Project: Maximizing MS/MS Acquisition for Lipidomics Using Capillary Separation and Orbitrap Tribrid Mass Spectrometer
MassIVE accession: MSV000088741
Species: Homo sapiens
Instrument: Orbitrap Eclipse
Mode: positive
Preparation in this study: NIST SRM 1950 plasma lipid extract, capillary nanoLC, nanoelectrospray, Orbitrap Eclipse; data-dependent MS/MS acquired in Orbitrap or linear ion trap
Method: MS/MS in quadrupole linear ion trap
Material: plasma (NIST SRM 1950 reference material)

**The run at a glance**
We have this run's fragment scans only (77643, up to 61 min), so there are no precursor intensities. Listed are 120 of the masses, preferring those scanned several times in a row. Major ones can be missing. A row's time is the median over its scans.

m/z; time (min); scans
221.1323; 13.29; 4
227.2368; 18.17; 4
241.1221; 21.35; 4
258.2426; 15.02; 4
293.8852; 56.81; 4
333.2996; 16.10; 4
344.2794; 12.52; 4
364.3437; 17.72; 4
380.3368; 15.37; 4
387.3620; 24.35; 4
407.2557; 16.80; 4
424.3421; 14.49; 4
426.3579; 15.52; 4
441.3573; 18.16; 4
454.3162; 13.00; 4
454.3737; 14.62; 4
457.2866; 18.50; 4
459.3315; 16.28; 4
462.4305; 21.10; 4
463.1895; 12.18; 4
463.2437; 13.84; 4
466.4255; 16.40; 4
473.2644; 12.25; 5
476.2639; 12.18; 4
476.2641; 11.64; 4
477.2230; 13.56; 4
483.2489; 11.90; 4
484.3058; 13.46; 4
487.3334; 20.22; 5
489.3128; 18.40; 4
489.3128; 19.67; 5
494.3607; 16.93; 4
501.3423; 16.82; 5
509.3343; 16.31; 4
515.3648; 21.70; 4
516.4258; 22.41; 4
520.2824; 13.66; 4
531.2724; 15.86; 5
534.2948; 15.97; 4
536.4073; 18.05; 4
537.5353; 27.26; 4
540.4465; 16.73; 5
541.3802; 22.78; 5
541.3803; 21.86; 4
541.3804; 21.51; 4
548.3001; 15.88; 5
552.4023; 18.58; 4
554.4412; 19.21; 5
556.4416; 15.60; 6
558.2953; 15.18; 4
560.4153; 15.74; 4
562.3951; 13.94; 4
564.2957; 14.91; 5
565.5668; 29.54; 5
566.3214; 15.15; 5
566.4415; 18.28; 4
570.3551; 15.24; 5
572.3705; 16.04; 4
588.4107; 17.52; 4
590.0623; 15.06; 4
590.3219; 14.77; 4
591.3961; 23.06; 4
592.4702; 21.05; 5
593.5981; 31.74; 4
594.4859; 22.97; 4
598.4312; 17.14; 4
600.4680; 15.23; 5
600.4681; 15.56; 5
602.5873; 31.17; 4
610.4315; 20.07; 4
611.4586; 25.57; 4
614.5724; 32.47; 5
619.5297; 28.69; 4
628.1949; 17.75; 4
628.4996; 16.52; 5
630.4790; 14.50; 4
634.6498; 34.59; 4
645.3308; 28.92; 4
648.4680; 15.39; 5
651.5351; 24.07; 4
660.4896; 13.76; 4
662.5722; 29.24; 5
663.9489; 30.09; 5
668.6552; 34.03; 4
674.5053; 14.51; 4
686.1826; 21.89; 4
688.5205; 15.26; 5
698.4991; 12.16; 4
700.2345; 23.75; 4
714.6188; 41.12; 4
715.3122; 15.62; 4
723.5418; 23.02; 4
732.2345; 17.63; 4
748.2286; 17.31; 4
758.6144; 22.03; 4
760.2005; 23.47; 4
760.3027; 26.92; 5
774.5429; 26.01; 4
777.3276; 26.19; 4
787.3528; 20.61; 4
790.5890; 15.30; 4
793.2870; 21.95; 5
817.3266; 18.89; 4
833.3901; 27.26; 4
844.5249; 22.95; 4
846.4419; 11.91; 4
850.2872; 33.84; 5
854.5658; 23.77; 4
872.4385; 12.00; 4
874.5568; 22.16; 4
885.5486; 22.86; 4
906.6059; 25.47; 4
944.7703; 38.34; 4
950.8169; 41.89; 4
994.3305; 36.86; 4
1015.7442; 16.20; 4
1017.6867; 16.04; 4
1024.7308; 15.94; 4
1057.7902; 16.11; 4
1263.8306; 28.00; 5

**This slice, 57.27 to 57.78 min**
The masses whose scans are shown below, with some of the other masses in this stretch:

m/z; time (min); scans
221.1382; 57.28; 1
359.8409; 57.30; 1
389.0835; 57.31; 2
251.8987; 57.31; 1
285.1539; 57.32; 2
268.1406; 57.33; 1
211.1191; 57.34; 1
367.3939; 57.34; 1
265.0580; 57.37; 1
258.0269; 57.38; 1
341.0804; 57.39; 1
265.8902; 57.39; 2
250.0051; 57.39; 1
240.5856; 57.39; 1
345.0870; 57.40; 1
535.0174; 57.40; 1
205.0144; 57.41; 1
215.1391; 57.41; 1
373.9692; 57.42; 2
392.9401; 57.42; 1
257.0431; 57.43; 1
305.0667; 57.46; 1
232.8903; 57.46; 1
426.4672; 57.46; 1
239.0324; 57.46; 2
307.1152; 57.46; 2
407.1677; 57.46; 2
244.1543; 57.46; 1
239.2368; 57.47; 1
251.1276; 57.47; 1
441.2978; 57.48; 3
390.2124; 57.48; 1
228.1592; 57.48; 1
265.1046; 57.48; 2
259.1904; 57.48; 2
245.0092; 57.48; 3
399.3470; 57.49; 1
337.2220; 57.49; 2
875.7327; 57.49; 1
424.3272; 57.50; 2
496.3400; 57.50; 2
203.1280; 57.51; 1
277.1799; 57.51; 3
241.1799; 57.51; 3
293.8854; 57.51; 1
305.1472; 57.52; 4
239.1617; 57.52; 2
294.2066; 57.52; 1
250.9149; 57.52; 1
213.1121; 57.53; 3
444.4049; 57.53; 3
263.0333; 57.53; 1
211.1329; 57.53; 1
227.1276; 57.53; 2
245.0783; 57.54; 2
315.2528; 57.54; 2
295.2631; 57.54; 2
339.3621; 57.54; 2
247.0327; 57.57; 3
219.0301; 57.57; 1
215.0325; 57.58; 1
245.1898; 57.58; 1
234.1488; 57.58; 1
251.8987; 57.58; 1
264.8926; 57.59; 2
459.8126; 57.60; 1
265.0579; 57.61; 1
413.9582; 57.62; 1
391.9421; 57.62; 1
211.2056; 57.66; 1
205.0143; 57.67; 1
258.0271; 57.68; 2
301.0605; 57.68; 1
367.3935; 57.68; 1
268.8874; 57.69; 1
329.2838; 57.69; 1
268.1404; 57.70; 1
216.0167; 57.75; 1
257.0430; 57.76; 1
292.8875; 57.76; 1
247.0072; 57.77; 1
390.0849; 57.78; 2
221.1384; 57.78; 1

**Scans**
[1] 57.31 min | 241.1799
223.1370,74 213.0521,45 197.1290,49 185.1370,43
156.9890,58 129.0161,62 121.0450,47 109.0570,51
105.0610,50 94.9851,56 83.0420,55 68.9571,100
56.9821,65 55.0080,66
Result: No confident formula. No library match.

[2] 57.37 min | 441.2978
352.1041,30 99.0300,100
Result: Ion formula probably C26H42NaO4+. This ion alone may not settle the call. Some main peaks are unassigned, so the spectrum may be mixed.

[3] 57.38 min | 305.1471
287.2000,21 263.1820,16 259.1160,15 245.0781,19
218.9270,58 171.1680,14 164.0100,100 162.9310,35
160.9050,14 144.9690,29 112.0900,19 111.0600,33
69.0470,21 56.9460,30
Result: Ion formula probably C14H22N2NaO4+. This ion alone may not settle the call. Some main peaks are unassigned, so the spectrum may be mixed.

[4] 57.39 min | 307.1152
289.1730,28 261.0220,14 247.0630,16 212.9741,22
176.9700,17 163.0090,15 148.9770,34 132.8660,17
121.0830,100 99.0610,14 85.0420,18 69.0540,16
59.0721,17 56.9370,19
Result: Ion formula probably C14H20NaO6+. This ion alone may not settle the call. Some main peaks are unassigned, so the spectrum may be mixed.

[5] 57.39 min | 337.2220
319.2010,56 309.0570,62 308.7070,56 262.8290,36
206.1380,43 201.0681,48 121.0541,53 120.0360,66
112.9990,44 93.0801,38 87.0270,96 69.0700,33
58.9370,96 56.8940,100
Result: No confident formula. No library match.

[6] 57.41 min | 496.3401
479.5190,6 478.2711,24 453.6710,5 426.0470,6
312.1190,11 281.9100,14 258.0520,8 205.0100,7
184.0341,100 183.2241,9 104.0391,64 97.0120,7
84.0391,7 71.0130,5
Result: Ion formula probably C24H51NO7P+.

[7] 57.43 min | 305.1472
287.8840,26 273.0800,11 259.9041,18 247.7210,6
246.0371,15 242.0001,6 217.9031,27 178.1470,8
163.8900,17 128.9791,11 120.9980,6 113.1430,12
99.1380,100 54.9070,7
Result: Ion formula probably C14H22N2NaO4+. This ion alone may not settle the call. Some main peaks are unassigned, so the spectrum may be mixed.

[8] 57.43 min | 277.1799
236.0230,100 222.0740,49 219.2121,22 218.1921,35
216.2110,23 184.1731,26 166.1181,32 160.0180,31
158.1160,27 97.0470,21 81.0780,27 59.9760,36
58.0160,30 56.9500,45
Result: No confident formula. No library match.

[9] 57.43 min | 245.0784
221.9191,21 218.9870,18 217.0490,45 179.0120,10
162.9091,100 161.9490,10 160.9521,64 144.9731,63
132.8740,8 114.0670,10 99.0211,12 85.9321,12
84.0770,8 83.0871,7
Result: Neutral losses: C6H10O4 to 99.0211. No confident formula. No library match.

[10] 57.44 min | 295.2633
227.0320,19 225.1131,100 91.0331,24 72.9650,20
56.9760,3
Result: Ion formula probably C19H35O2+. Some main peaks are unassigned, so the spectrum may be mixed.

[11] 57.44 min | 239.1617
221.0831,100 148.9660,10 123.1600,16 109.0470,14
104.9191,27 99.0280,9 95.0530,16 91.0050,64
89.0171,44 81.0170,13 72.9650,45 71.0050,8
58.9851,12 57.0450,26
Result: No confident formula. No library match.

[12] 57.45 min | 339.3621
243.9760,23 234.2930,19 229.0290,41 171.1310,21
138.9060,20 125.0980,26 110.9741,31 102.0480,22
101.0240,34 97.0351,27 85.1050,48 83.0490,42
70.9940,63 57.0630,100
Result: No confident formula. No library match.

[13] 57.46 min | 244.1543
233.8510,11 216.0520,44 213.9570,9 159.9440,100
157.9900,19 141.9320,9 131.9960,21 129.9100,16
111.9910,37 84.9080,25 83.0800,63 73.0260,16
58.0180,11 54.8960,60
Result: Ion formula probably C12H22NO4+. Some main peaks are unassigned, so the spectrum may be mixed.

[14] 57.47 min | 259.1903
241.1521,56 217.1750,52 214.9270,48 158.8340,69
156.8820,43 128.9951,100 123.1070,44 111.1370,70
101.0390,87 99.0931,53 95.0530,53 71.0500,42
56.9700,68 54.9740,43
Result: Ion formula probably C14H27O4+. Some main peaks are unassigned, so the spectrum may be mixed.

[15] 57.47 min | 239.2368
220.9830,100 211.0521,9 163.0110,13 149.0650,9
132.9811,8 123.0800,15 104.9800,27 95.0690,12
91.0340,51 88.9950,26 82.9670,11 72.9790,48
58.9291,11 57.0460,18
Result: No confident formula. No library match.

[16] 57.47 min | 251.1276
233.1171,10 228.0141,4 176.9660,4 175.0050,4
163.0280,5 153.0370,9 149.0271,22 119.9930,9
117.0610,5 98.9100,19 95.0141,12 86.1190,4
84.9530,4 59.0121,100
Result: Ion formula probably C14H19O4+. Estimated probability 0.85. Likely class: Benzene and substituted derivatives.
Peak assignments:
m/z 59.0121 C2H3O2+
m/z 233.1171 C14H17O3+

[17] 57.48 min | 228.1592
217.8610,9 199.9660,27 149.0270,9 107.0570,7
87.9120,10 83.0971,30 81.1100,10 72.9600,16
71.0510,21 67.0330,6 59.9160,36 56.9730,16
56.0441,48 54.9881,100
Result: Ion formula probably C12H22NO3+.

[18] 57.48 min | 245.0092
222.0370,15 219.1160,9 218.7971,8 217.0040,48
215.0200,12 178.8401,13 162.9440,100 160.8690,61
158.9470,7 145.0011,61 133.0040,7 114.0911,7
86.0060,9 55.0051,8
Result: No confident formula. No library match.

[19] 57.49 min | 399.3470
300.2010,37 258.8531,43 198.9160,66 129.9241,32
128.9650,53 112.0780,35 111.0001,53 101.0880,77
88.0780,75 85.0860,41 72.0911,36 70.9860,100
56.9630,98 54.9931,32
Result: Ion formula probably C24H47O4+. Some main peaks are unassigned, so the spectrum may be mixed.

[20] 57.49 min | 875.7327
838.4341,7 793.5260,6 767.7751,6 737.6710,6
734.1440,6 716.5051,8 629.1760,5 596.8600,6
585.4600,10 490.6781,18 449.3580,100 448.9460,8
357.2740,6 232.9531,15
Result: Ion formula probably C52H100NaO8+. This ion alone may not settle the call. Estimated probability 0.69.
Peak assignments:
m/z 357.2740 C22H38NaO2+
m/z 449.3580 C26H50NaO4+

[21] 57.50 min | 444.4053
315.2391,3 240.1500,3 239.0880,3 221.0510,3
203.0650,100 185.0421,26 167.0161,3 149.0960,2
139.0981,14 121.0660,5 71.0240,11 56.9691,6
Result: Ion formula probably C26H54NO4+. This scan alone may not settle the call. Some main peaks are unassigned, so the spectrum may be mixed.

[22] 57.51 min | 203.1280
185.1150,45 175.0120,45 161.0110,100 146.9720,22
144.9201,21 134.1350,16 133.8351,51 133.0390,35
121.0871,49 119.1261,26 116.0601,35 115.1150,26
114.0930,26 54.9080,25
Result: Ion formula probably C10H19O4+.

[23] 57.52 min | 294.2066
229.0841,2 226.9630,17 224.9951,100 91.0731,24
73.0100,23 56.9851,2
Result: Ion formula probably C17H28NO3+. Some main peaks are unassigned, so the spectrum may be mixed.

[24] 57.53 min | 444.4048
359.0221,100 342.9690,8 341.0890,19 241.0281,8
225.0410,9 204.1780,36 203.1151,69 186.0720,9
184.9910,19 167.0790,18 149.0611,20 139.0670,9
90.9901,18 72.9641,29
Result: Ion formula probably C26H54NO4+. Some main peaks are unassigned, so the spectrum may be mixed.

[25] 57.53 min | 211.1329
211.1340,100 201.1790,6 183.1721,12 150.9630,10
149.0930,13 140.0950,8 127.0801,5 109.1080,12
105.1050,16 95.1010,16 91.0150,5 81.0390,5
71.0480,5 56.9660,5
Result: No confident formula. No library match.

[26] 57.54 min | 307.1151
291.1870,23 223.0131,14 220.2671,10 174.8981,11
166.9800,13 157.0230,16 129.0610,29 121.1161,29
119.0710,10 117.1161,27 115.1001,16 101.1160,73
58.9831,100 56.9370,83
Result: Ion formula probably C14H20NaO6+. This ion alone may not settle the call. Some main peaks are unassigned, so the spectrum may be mixed.

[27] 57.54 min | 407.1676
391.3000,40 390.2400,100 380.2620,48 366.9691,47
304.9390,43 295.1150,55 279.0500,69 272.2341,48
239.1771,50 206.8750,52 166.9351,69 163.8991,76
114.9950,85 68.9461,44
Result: Ion formula probably C19H28NaO8+. Some main peaks are unassigned, so the spectrum may be mixed.

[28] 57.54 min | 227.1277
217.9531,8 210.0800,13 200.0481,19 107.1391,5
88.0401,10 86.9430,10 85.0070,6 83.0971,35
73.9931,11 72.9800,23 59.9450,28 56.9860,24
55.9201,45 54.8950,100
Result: Ion formula C12H19O4+; adduct and structure open. This scan alone may not settle the call. Some main peaks are unassigned, so the spectrum may be mixed.

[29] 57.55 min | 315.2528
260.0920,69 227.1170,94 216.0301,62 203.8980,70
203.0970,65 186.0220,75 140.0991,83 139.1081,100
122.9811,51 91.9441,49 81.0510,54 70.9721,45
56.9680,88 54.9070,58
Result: Ion formula probably C18H35O4+. Some main peaks are unassigned, so the spectrum may be mixed.

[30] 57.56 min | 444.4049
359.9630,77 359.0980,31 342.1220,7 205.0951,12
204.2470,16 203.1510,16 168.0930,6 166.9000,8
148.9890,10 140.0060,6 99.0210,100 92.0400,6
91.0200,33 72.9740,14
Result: Ion formula probably C26H54NO4+. Some main peaks are unassigned, so the spectrum may be mixed.

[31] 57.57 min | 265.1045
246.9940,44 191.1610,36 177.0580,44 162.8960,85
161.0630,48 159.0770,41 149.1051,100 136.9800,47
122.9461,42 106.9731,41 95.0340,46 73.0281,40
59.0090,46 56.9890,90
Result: No confident formula. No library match.

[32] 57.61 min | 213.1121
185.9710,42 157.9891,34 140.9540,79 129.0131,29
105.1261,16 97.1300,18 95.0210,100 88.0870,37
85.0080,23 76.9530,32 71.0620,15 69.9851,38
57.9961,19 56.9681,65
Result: No confident formula. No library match.

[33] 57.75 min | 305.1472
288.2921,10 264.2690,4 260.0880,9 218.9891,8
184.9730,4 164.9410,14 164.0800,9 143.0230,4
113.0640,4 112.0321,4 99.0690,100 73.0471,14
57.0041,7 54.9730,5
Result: Ion formula probably C14H22N2NaO4+. This scan alone may not settle the call.

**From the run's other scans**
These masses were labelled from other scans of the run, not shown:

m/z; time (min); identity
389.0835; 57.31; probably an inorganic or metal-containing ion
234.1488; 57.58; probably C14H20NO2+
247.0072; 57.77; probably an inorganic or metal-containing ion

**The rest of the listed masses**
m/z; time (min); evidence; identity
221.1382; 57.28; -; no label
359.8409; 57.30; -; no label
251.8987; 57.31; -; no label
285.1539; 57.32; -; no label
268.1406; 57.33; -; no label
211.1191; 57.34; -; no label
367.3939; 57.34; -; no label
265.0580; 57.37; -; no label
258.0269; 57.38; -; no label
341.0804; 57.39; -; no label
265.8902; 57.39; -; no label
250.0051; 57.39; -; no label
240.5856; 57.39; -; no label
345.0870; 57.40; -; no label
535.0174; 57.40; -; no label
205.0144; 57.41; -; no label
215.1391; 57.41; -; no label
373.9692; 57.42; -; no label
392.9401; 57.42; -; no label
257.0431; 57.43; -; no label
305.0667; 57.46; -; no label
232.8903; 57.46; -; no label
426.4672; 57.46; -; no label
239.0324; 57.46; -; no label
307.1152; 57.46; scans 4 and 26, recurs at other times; tentatively C14H20NaO6+ (the spectrum may be mixed) (perhaps background, or a peak's tail)
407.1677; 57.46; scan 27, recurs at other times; tentatively C19H28NaO8+ (the spectrum may be mixed) (perhaps background, or a peak's tail)
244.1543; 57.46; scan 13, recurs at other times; tentatively C12H22NO4+ (the spectrum may be mixed) (perhaps background, or a peak's tail)
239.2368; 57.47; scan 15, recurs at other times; no label (perhaps background, or a peak's tail)
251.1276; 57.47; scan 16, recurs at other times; tentatively C14H19O4+ (perhaps background, or a peak's tail)
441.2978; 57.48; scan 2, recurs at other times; tentatively C26H42NaO4+ (the spectrum may be mixed) (perhaps background, or a peak's tail)
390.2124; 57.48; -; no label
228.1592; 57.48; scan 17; tentatively C12H22NO3+
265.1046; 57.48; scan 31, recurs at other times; no label (perhaps background, or a peak's tail)
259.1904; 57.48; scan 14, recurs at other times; tentatively C14H27O4+ (the spectrum may be mixed) (perhaps background, or a peak's tail)
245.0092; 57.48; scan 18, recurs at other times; no label (perhaps background, or a peak's tail)
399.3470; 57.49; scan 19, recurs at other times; tentatively C24H47O4+ (the spectrum may be mixed) (perhaps background, or a peak's tail)
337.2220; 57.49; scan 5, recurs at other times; no label (perhaps background, or a peak's tail)
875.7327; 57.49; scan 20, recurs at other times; tentatively C52H100NaO8+ (perhaps background, or a peak's tail)
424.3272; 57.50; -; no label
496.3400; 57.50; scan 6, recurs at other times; tentatively C24H51NO7P+ (perhaps background, or a peak's tail)
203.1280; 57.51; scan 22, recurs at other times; tentatively C10H19O4+ (perhaps background, or a peak's tail)
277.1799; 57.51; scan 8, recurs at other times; no label (perhaps background, or a peak's tail)
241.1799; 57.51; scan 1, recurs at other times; no label (perhaps background, or a peak's tail)
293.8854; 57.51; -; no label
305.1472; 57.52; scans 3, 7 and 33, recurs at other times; tentatively C14H22N2NaO4+ (the spectrum may be mixed) (perhaps background, or a peak's tail)
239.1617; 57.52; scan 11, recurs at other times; no label (perhaps background, or a peak's tail)
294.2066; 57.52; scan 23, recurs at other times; tentatively C17H28NO3+ (the spectrum may be mixed) (perhaps background, or a peak's tail)
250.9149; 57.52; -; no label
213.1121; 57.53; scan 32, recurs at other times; no label (perhaps background, or a peak's tail)
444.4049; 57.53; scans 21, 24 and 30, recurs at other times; tentatively C26H54NO4+ (the spectrum may be mixed) (perhaps background, or a peak's tail)
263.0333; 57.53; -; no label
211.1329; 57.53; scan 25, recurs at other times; no label (perhaps background, or a peak's tail)
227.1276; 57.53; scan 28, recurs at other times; probably C12H19O4+ (the spectrum may be mixed) (perhaps background, or a peak's tail)
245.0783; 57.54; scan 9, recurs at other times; no label (perhaps background, or a peak's tail)
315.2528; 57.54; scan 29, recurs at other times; tentatively C18H35O4+ (the spectrum may be mixed) (perhaps background, or a peak's tail)
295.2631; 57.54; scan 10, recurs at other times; tentatively C19H35O2+ (the spectrum may be mixed) (perhaps background, or a peak's tail)
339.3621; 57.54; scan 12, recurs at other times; no label (perhaps background, or a peak's tail)
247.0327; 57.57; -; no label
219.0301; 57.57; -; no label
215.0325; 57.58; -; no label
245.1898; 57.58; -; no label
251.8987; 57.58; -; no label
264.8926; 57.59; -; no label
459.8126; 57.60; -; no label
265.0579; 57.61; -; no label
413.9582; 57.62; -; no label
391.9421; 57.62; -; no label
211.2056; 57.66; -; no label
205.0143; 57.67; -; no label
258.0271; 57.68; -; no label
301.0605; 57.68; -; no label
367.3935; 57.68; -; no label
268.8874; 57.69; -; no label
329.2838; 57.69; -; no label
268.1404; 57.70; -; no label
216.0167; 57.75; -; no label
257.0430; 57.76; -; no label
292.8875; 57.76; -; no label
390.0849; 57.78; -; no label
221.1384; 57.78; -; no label